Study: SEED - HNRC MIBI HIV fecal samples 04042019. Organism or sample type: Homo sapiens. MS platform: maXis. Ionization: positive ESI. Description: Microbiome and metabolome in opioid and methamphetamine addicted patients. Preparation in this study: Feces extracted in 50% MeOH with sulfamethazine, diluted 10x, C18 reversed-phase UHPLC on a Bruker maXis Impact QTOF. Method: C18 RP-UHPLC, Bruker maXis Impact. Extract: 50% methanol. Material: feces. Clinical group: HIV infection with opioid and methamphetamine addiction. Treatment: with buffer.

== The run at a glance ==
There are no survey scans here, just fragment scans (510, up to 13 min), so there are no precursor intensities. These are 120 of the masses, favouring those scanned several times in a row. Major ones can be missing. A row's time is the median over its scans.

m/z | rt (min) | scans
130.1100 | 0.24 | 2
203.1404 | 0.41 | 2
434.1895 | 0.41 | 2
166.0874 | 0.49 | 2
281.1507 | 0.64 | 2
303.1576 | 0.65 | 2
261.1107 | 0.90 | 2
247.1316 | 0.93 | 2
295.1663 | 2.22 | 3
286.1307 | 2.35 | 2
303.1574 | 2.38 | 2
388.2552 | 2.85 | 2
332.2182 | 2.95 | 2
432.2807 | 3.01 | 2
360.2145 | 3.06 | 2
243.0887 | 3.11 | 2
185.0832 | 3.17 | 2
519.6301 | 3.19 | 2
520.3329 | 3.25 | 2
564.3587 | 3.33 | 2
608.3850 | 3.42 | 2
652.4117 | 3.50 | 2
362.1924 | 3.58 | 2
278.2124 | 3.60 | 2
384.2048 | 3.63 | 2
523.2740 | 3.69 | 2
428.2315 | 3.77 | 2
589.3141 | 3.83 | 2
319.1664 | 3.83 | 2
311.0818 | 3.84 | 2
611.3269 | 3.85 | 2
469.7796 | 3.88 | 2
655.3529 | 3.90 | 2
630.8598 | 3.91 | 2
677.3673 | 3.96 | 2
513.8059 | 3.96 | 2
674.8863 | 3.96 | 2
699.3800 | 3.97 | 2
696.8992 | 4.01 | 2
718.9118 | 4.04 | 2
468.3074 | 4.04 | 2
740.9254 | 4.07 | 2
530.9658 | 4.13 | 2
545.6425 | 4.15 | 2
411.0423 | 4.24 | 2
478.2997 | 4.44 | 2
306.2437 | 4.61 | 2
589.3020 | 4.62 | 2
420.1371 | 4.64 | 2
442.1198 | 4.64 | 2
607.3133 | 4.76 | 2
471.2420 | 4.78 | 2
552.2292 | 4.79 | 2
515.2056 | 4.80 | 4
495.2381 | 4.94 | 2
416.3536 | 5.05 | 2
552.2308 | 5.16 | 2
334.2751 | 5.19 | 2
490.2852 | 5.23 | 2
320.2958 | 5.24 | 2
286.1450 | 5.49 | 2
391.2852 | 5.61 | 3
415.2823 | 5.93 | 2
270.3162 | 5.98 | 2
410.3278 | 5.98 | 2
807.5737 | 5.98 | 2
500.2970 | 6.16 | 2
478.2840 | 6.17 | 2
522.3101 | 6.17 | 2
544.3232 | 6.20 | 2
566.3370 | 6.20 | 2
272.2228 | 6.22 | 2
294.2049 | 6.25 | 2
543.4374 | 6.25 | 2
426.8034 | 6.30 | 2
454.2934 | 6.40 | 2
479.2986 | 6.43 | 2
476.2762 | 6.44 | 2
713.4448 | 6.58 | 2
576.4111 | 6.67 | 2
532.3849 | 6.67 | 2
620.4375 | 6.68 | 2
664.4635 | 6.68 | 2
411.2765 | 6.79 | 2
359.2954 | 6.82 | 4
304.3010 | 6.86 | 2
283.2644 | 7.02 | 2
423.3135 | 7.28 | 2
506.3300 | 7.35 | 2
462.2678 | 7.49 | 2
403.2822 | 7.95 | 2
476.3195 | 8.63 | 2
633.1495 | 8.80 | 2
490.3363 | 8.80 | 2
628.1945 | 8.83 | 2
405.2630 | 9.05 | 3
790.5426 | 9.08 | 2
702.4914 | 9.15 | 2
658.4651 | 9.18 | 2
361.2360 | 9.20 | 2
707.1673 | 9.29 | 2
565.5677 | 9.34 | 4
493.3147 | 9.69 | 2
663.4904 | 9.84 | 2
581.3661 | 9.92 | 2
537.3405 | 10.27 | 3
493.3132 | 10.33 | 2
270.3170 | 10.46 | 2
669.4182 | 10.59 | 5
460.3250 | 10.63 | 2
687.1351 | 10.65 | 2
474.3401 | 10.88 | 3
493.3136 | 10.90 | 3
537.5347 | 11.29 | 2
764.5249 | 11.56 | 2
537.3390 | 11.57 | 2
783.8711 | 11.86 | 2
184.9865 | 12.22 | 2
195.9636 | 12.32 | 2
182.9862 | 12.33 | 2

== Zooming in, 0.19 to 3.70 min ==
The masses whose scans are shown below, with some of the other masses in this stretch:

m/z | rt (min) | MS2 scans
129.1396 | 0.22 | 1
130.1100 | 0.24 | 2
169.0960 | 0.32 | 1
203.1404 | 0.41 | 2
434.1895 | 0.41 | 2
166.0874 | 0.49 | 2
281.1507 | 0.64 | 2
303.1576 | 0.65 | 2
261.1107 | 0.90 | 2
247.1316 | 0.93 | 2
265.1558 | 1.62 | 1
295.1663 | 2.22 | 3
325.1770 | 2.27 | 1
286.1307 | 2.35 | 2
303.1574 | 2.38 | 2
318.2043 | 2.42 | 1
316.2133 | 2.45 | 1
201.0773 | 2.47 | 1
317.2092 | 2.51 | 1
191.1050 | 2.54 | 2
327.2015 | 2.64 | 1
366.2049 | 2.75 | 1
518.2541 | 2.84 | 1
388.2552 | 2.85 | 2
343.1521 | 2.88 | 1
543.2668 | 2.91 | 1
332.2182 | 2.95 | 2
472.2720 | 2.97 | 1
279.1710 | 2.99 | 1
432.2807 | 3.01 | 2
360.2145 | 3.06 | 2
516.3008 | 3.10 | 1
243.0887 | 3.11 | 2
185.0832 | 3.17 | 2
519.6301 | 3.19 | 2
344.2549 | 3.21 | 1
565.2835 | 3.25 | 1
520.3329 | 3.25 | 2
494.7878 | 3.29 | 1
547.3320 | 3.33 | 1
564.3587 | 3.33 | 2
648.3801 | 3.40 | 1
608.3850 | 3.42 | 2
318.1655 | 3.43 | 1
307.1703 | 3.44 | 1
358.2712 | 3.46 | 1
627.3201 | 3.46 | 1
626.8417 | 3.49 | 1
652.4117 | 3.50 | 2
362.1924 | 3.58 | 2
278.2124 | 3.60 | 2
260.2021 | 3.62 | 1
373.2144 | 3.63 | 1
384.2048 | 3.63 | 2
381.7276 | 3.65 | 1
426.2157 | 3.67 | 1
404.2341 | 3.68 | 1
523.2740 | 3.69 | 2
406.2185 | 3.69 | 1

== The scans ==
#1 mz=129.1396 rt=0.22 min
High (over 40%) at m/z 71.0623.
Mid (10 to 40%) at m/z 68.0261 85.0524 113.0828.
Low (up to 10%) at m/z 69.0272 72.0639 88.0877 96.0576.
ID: No confident match or formula.

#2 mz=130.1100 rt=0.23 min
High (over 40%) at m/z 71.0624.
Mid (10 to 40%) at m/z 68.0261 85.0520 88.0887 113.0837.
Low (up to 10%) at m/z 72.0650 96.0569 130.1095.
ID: Neutral losses: NH3 to 113.0837, C2H7N to 85.0520.

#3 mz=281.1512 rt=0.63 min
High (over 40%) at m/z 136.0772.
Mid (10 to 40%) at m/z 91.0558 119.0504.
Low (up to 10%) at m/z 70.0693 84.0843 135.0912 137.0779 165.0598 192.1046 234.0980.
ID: Likely Tyrosyl-Valine, CC(C)C(NC(=O)C(N)Cc1ccc(O)cc1)C(=O)O or a close isomer (C14H20N2O4, [M+H]+). This scan alone may not settle the call.
Assigned peaks:
- 91.0558 C7H7+ loss of C7H14N2O4
- 119.0504 C8H7O+ loss of C6H14N2O3
- 136.0772 C8H10NO+ loss of C6H11NO3
Structure candidates for C14H20N2O4 [M+H]+, most likely first:
- Tyrosyl-Valine, CC(C)C(NC(=O)C(N)Cc1ccc(O)cc1)C(=O)O: 39%
- Val-Tyr, CC(C)C(N)C(=O)NC(Cc1ccc(O)cc1)C(=O)O: 3%
- not listed: 58%

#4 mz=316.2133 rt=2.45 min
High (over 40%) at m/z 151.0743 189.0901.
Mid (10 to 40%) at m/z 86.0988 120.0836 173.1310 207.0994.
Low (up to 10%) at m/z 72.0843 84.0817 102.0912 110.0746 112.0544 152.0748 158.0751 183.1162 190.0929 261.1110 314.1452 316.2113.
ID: Best ion formula, uncertain: C16H30NO5+. This scan alone may not settle the call. Some main peaks are unassigned, so the spectrum may be mixed.

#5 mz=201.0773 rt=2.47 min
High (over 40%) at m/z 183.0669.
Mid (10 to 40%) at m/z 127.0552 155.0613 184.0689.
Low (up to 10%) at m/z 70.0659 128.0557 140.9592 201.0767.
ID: Neutral losses: H2O to 183.0669. By mass alone: 70.0659 C4H8N+.

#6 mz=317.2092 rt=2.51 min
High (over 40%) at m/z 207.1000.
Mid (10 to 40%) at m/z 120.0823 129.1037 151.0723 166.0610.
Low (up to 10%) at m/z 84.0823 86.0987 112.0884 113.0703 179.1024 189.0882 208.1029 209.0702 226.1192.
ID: By mass alone: 129.1037 C6H13N2O+.

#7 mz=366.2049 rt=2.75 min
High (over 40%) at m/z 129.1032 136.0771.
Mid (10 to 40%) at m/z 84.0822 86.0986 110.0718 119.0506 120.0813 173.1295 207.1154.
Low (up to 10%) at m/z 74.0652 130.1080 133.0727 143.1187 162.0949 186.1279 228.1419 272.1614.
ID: Ion C18H28N3O5+, likely [M+H]+ of C18H27N3O5; structure open.
Assigned peaks:
- 84.0822 C5H10N+
- 110.0718 C5H8N3+
- 119.0506 C8H7O+
- 120.0813 C8H10N+
- 129.1032 C6H13N2O+
- 136.0771 C8H10NO+
- 143.1187 C7H15N2O+
- 173.1295 C8H17N2O2+ loss of C10H11NO3
- 207.1154 C11H15N2O2+ loss of C7H13NO3
- 272.1614 C12H22N3O4+ loss of C6H6O
Structure candidates for C18H27N3O5 [M+H]+, most likely first:
- Ala-Tyr-Leu, CC(C)CC(NC(=O)C(Cc1ccc(O)cc1)NC(=O)C(C)N)C(=O)O: 5%
- Ala-Tyr-Ile, CCC(C)C(NC(=O)C(Cc1ccc(O)cc1)NC(=O)C(C)N)C(=O)O: 4%
- Tyr-Ala-Leu, CC(C)CC(NC(=O)C(C)NC(=O)C(N)Cc1ccc(O)cc1)C(=O)O: 4%
- not listed: 87%

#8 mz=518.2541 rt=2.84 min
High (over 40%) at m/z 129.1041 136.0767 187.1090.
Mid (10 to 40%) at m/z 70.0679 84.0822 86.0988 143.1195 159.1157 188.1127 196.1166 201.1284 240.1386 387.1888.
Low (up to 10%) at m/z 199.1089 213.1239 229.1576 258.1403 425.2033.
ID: By mass alone: 143.1195 C7H15N2O+, 84.0822 C5H10N+. Commonly read as 84.0822 (lysine or pipecolate immonium), though other structures fit.

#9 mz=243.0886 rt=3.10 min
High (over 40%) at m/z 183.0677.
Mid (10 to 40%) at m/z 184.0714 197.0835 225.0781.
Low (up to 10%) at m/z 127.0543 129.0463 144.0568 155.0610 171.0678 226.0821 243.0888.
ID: [M+H]+ of C12H10N4O2; best candidate, uncertain: 3-([1,2,4]triazolo[3,4-a]phthalazin-3-yl)propanoic acid, O=C(O)CCc1nnc2c3ccccc3cnn12. Class: Diazanaphthalenes.
Assigned peaks:
- 171.0678 C9H7N4+ loss of C3H4O2
- 183.0677 C10H7N4+ loss of C2H4O2
- 197.0835 C11H9N4+ loss of CH2O2
- 225.0781 C12H9N4O+ loss of H2O
- 243.0888 C12H11N4O2+ (precursor)
Structure candidates for C12H10N4O2 [M+H]+, most likely first:
- 3-([1,2,4]triazolo[3,4-a]phthalazin-3-yl)propanoic acid, O=C(O)CCc1nnc2c3ccccc3cnn12: 57%
- O=C(O)CCN1N=Cc2cccc3cnnc1c23: 11%
- 3-([1,2,4]triazolo[1,5-c]quinazolin-2-yl)propanoic acid, O=C(O)CCc1nc2c3ccccc3ncn2n1: 6%
- not listed: 26%

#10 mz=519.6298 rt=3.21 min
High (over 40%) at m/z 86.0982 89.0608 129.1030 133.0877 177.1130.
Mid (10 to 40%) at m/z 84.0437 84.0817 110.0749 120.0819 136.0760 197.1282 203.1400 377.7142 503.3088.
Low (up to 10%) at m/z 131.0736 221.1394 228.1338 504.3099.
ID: By mass alone: 133.0877 C6H13O3+, 120.0819 C8H10N+, 89.0608 C4H9O2+, 84.0817 C5H10N+. Commonly read as 133.0877 (polyethylene glycol unit), 89.0608 (polyethylene glycol unit), though other structures fit.

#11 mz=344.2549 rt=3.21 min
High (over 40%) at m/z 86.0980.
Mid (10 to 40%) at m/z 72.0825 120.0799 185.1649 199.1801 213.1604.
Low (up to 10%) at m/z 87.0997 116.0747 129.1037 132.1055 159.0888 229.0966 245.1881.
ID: [M+H]+ of C17H33N3O4; a weak lead is Leu-Ile-Val, CCC(C)C(NC(=O)C(N)CC(C)C)C(=O)NC(C(=O)O)C(C)C or something close to it. This scan alone may not settle the call.
Assigned peaks:
- 86.0980 C5H12N+
- 129.1037 C6H13N2O+
- 213.1604 C11H21N2O2+ loss of C6H13NO2
- 245.1881 C12H25N2O3+ loss of C5H9NO

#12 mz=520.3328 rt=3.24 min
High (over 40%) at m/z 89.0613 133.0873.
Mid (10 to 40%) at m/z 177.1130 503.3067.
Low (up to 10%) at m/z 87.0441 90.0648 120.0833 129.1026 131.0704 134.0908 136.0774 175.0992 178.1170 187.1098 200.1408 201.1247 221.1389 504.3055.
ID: [M+NH4]+ of C22H46O12, probably undecaethylene glycol, OCCOCCOCCOCCOCCOCCOCCOCCOCCOCCOCCO. This scan alone may not settle the call.
Assigned peaks:
- 87.0441 C4H7O2+
- 89.0613 C4H9O2+ (piece *CCOCCO)
- 131.0704 C6H11O3+
- 133.0873 C6H13O3+ (piece *CCOCCOCCO)
- 177.1130 C8H17O4+ (piece *CCOCCOCCOCCO)
- 221.1389 C10H21O5+ (piece *CCOCCOCCOCCOCCO)
- 504.3055 C21H46NO12+ loss of CH4
Structure candidates for C22H46O12 [M+NH4]+, most likely first:
- undecaethylene glycol, OCCOCCOCCOCCOCCOCCOCCOCCOCCOCCOCCO: 76%
- CCOC(O)COCCOCCOCCOCCOCCOCCOCCOCCOCCO: 6%
- not listed: 18%

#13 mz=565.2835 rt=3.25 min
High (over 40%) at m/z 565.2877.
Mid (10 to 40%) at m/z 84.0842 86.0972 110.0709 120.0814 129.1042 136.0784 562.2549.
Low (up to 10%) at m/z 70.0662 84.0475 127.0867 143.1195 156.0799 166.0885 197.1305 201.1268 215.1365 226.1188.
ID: By mass alone: 143.1195 C7H15N2O+, 120.0814 C8H10N+, 86.0972 C5H12N+, 70.0662 C4H8N+. Commonly read as 120.0814 (phenylalanine immonium), 86.0972 (leucine or isoleucine immonium), 70.0662 (proline immonium), though other structures fit.

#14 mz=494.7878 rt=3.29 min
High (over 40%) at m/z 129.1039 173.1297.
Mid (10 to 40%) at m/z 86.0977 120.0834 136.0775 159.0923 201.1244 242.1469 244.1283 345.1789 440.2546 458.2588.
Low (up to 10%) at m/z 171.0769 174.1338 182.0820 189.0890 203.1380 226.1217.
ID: By mass alone: 171.0769 C7H11N2O3+, 159.0923 C10H11N2+, 136.0775 C8H10NO+, 129.1039 C6H13N2O+, 86.0977 C5H12N+. Commonly read as 86.0977 (leucine or isoleucine immonium), though other structures fit.

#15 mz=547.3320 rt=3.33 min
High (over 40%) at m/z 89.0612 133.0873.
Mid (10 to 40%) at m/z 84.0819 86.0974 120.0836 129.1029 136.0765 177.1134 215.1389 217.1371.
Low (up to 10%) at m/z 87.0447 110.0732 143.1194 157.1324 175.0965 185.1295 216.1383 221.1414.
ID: By mass alone: 143.1194 C7H15N2O+, 133.0873 C6H13O3+, 89.0612 C4H9O2+, 87.0447 C4H7O2+, 86.0974 C5H12N+, 84.0819 C5H10N+. Commonly read as 133.0873 (polyethylene glycol unit), 89.0612 (polyethylene glycol unit), 86.0974 (leucine or isoleucine immonium), though other structures fit.

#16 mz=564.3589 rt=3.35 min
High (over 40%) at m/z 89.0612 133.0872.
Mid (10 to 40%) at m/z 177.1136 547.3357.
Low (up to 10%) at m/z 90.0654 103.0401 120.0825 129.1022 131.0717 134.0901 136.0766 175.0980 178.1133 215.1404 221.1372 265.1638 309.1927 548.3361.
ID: Level 3: C24H50O13 | [M+NH4]+ | dodecaethylene glycol or isomer | OCCOCCOCCOCCOCCOCCOCCOCCOCCOCCOCCOCCO. (Organooxygen compounds).
Assigned peaks:
- 89.0612 C4H9O2+
- 131.0717 C6H11O3+
- 133.0872 C6H13O3+
- 175.0980 C8H15O4+
- 177.1136 C8H17O4+
- 309.1927 C14H29O7+
- 547.3357 C24H51O13+ loss of NH3

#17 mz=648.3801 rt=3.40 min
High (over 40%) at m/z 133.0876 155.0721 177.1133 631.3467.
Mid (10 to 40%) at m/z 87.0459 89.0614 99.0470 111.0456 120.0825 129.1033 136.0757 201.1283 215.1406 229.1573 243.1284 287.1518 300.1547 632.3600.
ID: Ion C28H58NO15+, likely [M+NH4]+ of C28H54O15; structure open. This scan alone may not settle the call.
Assigned peaks:
- 111.0456 C6H7O2+
- 133.0876 C6H13O3+
- 155.0721 C8H11O3+
- 177.1133 C8H17O4+
- 201.1283 C14H17O+
- 243.1284 C15H17NO2+•
- 287.1518 C14H23O6+
- 300.1547 C22H20O+•
Structure candidates for C28H54O15 [M+NH4]+, most likely first:
- O=C(O)CCCCC(=O)OCCOCCOCCOCCOCCOCCOCCOCCOCCOCCOCCO: 10%
- O=C(CCCCC(=O)OCCOCCOCCOCCOCCOCCO)OCCOCCOCCOCCOCCO (in silico): 4%
- OCCOCCOCCOCCOCCOCCOC1COC2C(OCCOCCOCCOCCOCCO)COC12 (in silico): 4%
- not listed: 82%

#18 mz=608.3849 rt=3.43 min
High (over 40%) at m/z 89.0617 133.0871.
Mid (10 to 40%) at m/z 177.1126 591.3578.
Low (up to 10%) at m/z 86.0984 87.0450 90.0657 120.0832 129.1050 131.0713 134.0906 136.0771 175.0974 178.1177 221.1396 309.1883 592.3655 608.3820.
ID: [M+NH4]+ of C26H54O14, probably HO-PEG13-OH, OCCOCCOCCOCCOCCOCCOCCOCCOCCOCCOCCOCCOCCO. Class: Organooxygen compounds.
Assigned peaks:
- 131.0713 C6H11O3+
- 133.0871 C6H13O3+ (piece *CCOCCOCCO)
- 175.0974 C8H15O4+
- 177.1126 C8H17O4+ (piece *CCOCCOCCOCCO)
- 221.1396 C10H21O5+ (piece *CCOCCOCCOCCOCCO)
Structure candidates for C26H54O14 [M+NH4]+, most likely first:
- HO-PEG13-OH, OCCOCCOCCOCCOCCOCCOCCOCCOCCOCCOCCOCCOCCO: 84%
- not listed: 16%

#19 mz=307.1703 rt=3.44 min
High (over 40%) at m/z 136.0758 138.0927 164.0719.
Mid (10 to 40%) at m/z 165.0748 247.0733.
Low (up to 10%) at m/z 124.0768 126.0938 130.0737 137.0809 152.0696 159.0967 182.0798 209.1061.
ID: Unknown.

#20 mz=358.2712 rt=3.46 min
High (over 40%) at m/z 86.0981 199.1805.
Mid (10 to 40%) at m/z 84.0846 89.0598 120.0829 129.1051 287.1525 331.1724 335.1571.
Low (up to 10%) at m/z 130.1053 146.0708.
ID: Composition C18H36N3O4+; not identified further. This scan alone may not settle the call.

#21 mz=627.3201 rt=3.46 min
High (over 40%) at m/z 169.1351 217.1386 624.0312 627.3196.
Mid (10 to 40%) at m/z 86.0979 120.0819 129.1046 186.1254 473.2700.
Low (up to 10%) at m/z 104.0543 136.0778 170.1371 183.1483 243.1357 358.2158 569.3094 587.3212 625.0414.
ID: By mass alone: 169.1351 C9H17N2O+, 120.0819 C8H10N+, 86.0979 C5H12N+. Commonly read as 120.0819 (phenylalanine immonium), 86.0979 (leucine or isoleucine immonium), though other structures fit.

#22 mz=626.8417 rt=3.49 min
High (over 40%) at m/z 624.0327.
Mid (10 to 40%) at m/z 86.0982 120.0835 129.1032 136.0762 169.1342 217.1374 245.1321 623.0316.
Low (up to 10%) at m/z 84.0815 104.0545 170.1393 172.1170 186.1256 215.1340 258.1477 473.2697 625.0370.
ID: By mass alone: 129.1032 C6H13N2O+, 84.0815 C5H10N+.

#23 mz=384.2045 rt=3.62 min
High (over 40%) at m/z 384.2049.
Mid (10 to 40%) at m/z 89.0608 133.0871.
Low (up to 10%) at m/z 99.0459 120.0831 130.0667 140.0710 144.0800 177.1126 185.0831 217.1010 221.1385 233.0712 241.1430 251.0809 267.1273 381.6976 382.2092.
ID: By mass alone: 133.0871 C6H13O3+, 130.0667 C9H8N+, 89.0608 C4H9O2+. Commonly read as 133.0871 (polyethylene glycol unit), 130.0667 (indole methylene), 89.0608 (polyethylene glycol unit), though other structures fit.

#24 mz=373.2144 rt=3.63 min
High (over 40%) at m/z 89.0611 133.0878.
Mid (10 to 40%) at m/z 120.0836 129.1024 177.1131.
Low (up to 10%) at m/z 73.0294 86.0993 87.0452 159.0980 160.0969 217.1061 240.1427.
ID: By mass alone: 89.0611 C4H9O2+, 87.0452 C4H7O2+, 73.0294 C3H5O2+. Commonly read as 89.0611 (polyethylene glycol unit), though other structures fit.

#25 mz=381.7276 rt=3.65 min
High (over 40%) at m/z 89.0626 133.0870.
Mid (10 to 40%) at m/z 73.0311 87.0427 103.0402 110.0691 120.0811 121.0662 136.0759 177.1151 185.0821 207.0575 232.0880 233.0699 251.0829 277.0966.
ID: By mass alone: 133.0870 C6H13O3+, 121.0662 C8H9O+, 120.0811 C8H10N+, 103.0402 C4H7O3+. Commonly read as 133.0870 (polyethylene glycol unit), 120.0811 (phenylalanine immonium), though other structures fit.

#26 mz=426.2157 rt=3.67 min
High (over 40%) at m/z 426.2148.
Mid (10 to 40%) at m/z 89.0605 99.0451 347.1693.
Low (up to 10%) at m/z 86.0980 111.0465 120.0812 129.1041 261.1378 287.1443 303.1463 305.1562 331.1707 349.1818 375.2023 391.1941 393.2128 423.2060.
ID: By mass alone: 120.0812 C8H10N+, 99.0451 C5H7O2+, 89.0605 C4H9O2+. Commonly read as 120.0812 (phenylalanine immonium), 89.0605 (polyethylene glycol unit), though other structures fit.

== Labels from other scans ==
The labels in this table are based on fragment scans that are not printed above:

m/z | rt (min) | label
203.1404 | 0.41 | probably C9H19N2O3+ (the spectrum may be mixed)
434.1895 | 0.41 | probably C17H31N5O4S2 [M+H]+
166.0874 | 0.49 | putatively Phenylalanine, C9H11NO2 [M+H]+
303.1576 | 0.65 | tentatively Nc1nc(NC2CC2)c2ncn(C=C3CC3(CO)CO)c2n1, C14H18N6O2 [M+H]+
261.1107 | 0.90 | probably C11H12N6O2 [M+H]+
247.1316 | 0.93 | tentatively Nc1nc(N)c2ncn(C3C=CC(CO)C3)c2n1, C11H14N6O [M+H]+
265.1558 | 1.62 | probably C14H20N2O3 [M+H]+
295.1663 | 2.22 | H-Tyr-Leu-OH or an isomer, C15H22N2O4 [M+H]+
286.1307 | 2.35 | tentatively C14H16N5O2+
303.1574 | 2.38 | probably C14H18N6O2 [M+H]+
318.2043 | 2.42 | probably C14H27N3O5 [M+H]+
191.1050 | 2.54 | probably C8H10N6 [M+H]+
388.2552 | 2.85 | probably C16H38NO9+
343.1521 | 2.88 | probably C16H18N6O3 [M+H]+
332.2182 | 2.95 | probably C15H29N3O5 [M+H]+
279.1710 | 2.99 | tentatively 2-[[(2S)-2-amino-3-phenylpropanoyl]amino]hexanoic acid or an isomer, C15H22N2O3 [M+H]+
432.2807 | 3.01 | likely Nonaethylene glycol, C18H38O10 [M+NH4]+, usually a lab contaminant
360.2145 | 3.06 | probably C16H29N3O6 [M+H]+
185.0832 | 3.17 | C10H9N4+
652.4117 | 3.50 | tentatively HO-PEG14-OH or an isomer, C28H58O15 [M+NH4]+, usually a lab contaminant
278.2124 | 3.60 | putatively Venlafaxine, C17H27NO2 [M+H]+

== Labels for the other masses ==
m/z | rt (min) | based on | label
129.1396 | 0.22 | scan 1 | not assigned
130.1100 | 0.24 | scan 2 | not assigned
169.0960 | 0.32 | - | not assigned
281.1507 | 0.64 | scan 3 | likely Tyrosyl-Valine or an isomer, C14H20N2O4 [M+H]+
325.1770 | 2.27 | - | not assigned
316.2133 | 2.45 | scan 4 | tentatively C16H30NO5+ (the spectrum may be mixed)
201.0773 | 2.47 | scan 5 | not assigned
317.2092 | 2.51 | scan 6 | not assigned
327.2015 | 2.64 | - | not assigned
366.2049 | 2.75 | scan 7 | probably C18H27N3O5 [M+H]+
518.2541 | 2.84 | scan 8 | not assigned
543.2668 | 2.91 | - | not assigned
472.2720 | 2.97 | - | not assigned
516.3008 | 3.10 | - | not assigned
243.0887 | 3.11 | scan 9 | tentatively 3-([1,2,4]triazolo[3,4-a]phthalazin-3-yl)propanoic acid, C12H10N4O2 [M+H]+
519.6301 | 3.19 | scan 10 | not assigned
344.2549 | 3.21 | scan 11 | tentatively Leu-Ile-Val or an isomer, C17H33N3O4 [M+H]+
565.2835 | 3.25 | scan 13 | not assigned
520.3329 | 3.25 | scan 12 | likely undecaethylene glycol, C22H46O12 [M+NH4]+, usually a lab contaminant
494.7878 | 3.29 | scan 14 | not assigned
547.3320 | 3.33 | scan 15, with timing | probably [M+H]+ of the molecule that gives 564.3587 (tentatively dodecaethylene glycol or an isomer), usually a lab contaminant
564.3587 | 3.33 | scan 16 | tentatively dodecaethylene glycol or an isomer, C24H50O13 [M+NH4]+, usually a lab contaminant
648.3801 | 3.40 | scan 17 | probably C28H54O15 [M+NH4]+
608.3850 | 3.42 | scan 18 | likely HO-PEG13-OH, C26H54O14 [M+NH4]+, usually a lab contaminant
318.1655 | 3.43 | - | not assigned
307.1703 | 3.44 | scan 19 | not assigned
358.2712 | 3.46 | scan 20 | probably C18H36N3O4+
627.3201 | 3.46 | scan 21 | not assigned
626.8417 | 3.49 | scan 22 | not assigned
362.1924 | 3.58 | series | probably an ethoxylated polymer, one of a series 44.026 Da apart in neutral mass
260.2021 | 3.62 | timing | probably [M+H-H2O]+ of the molecule that gives 278.2124 (putatively Venlafaxine)
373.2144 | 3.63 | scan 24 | not assigned
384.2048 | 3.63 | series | probably an ethoxylated polymer, one of a series 44.026 Da apart in neutral mass
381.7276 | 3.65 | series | probably an ethoxylated polymer, one of a series 44.026 Da apart in neutral mass
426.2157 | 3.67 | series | probably an ethoxylated polymer, one of a series 44.026 Da apart in neutral mass
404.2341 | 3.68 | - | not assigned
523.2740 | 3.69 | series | probably an ethoxylated polymer, one of a series 44.026 Da apart in neutral mass
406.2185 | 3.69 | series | probably an ethoxylated polymer, one of a series 44.026 Da apart in neutral mass

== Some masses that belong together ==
- At 3.33 min, 2 masses probably come from one molecule, tentatively dodecaethylene glycol or an isomer (C24H50O13), usually a lab contaminant: 564.3587 [M+NH4]+ and 547.3320 [M+H]+.
- At 3.60 min, 2 masses probably come from one molecule, putatively Venlafaxine (C17H27NO2): 278.2124 [M+H]+ and 260.2021 [M+H-H2O]+.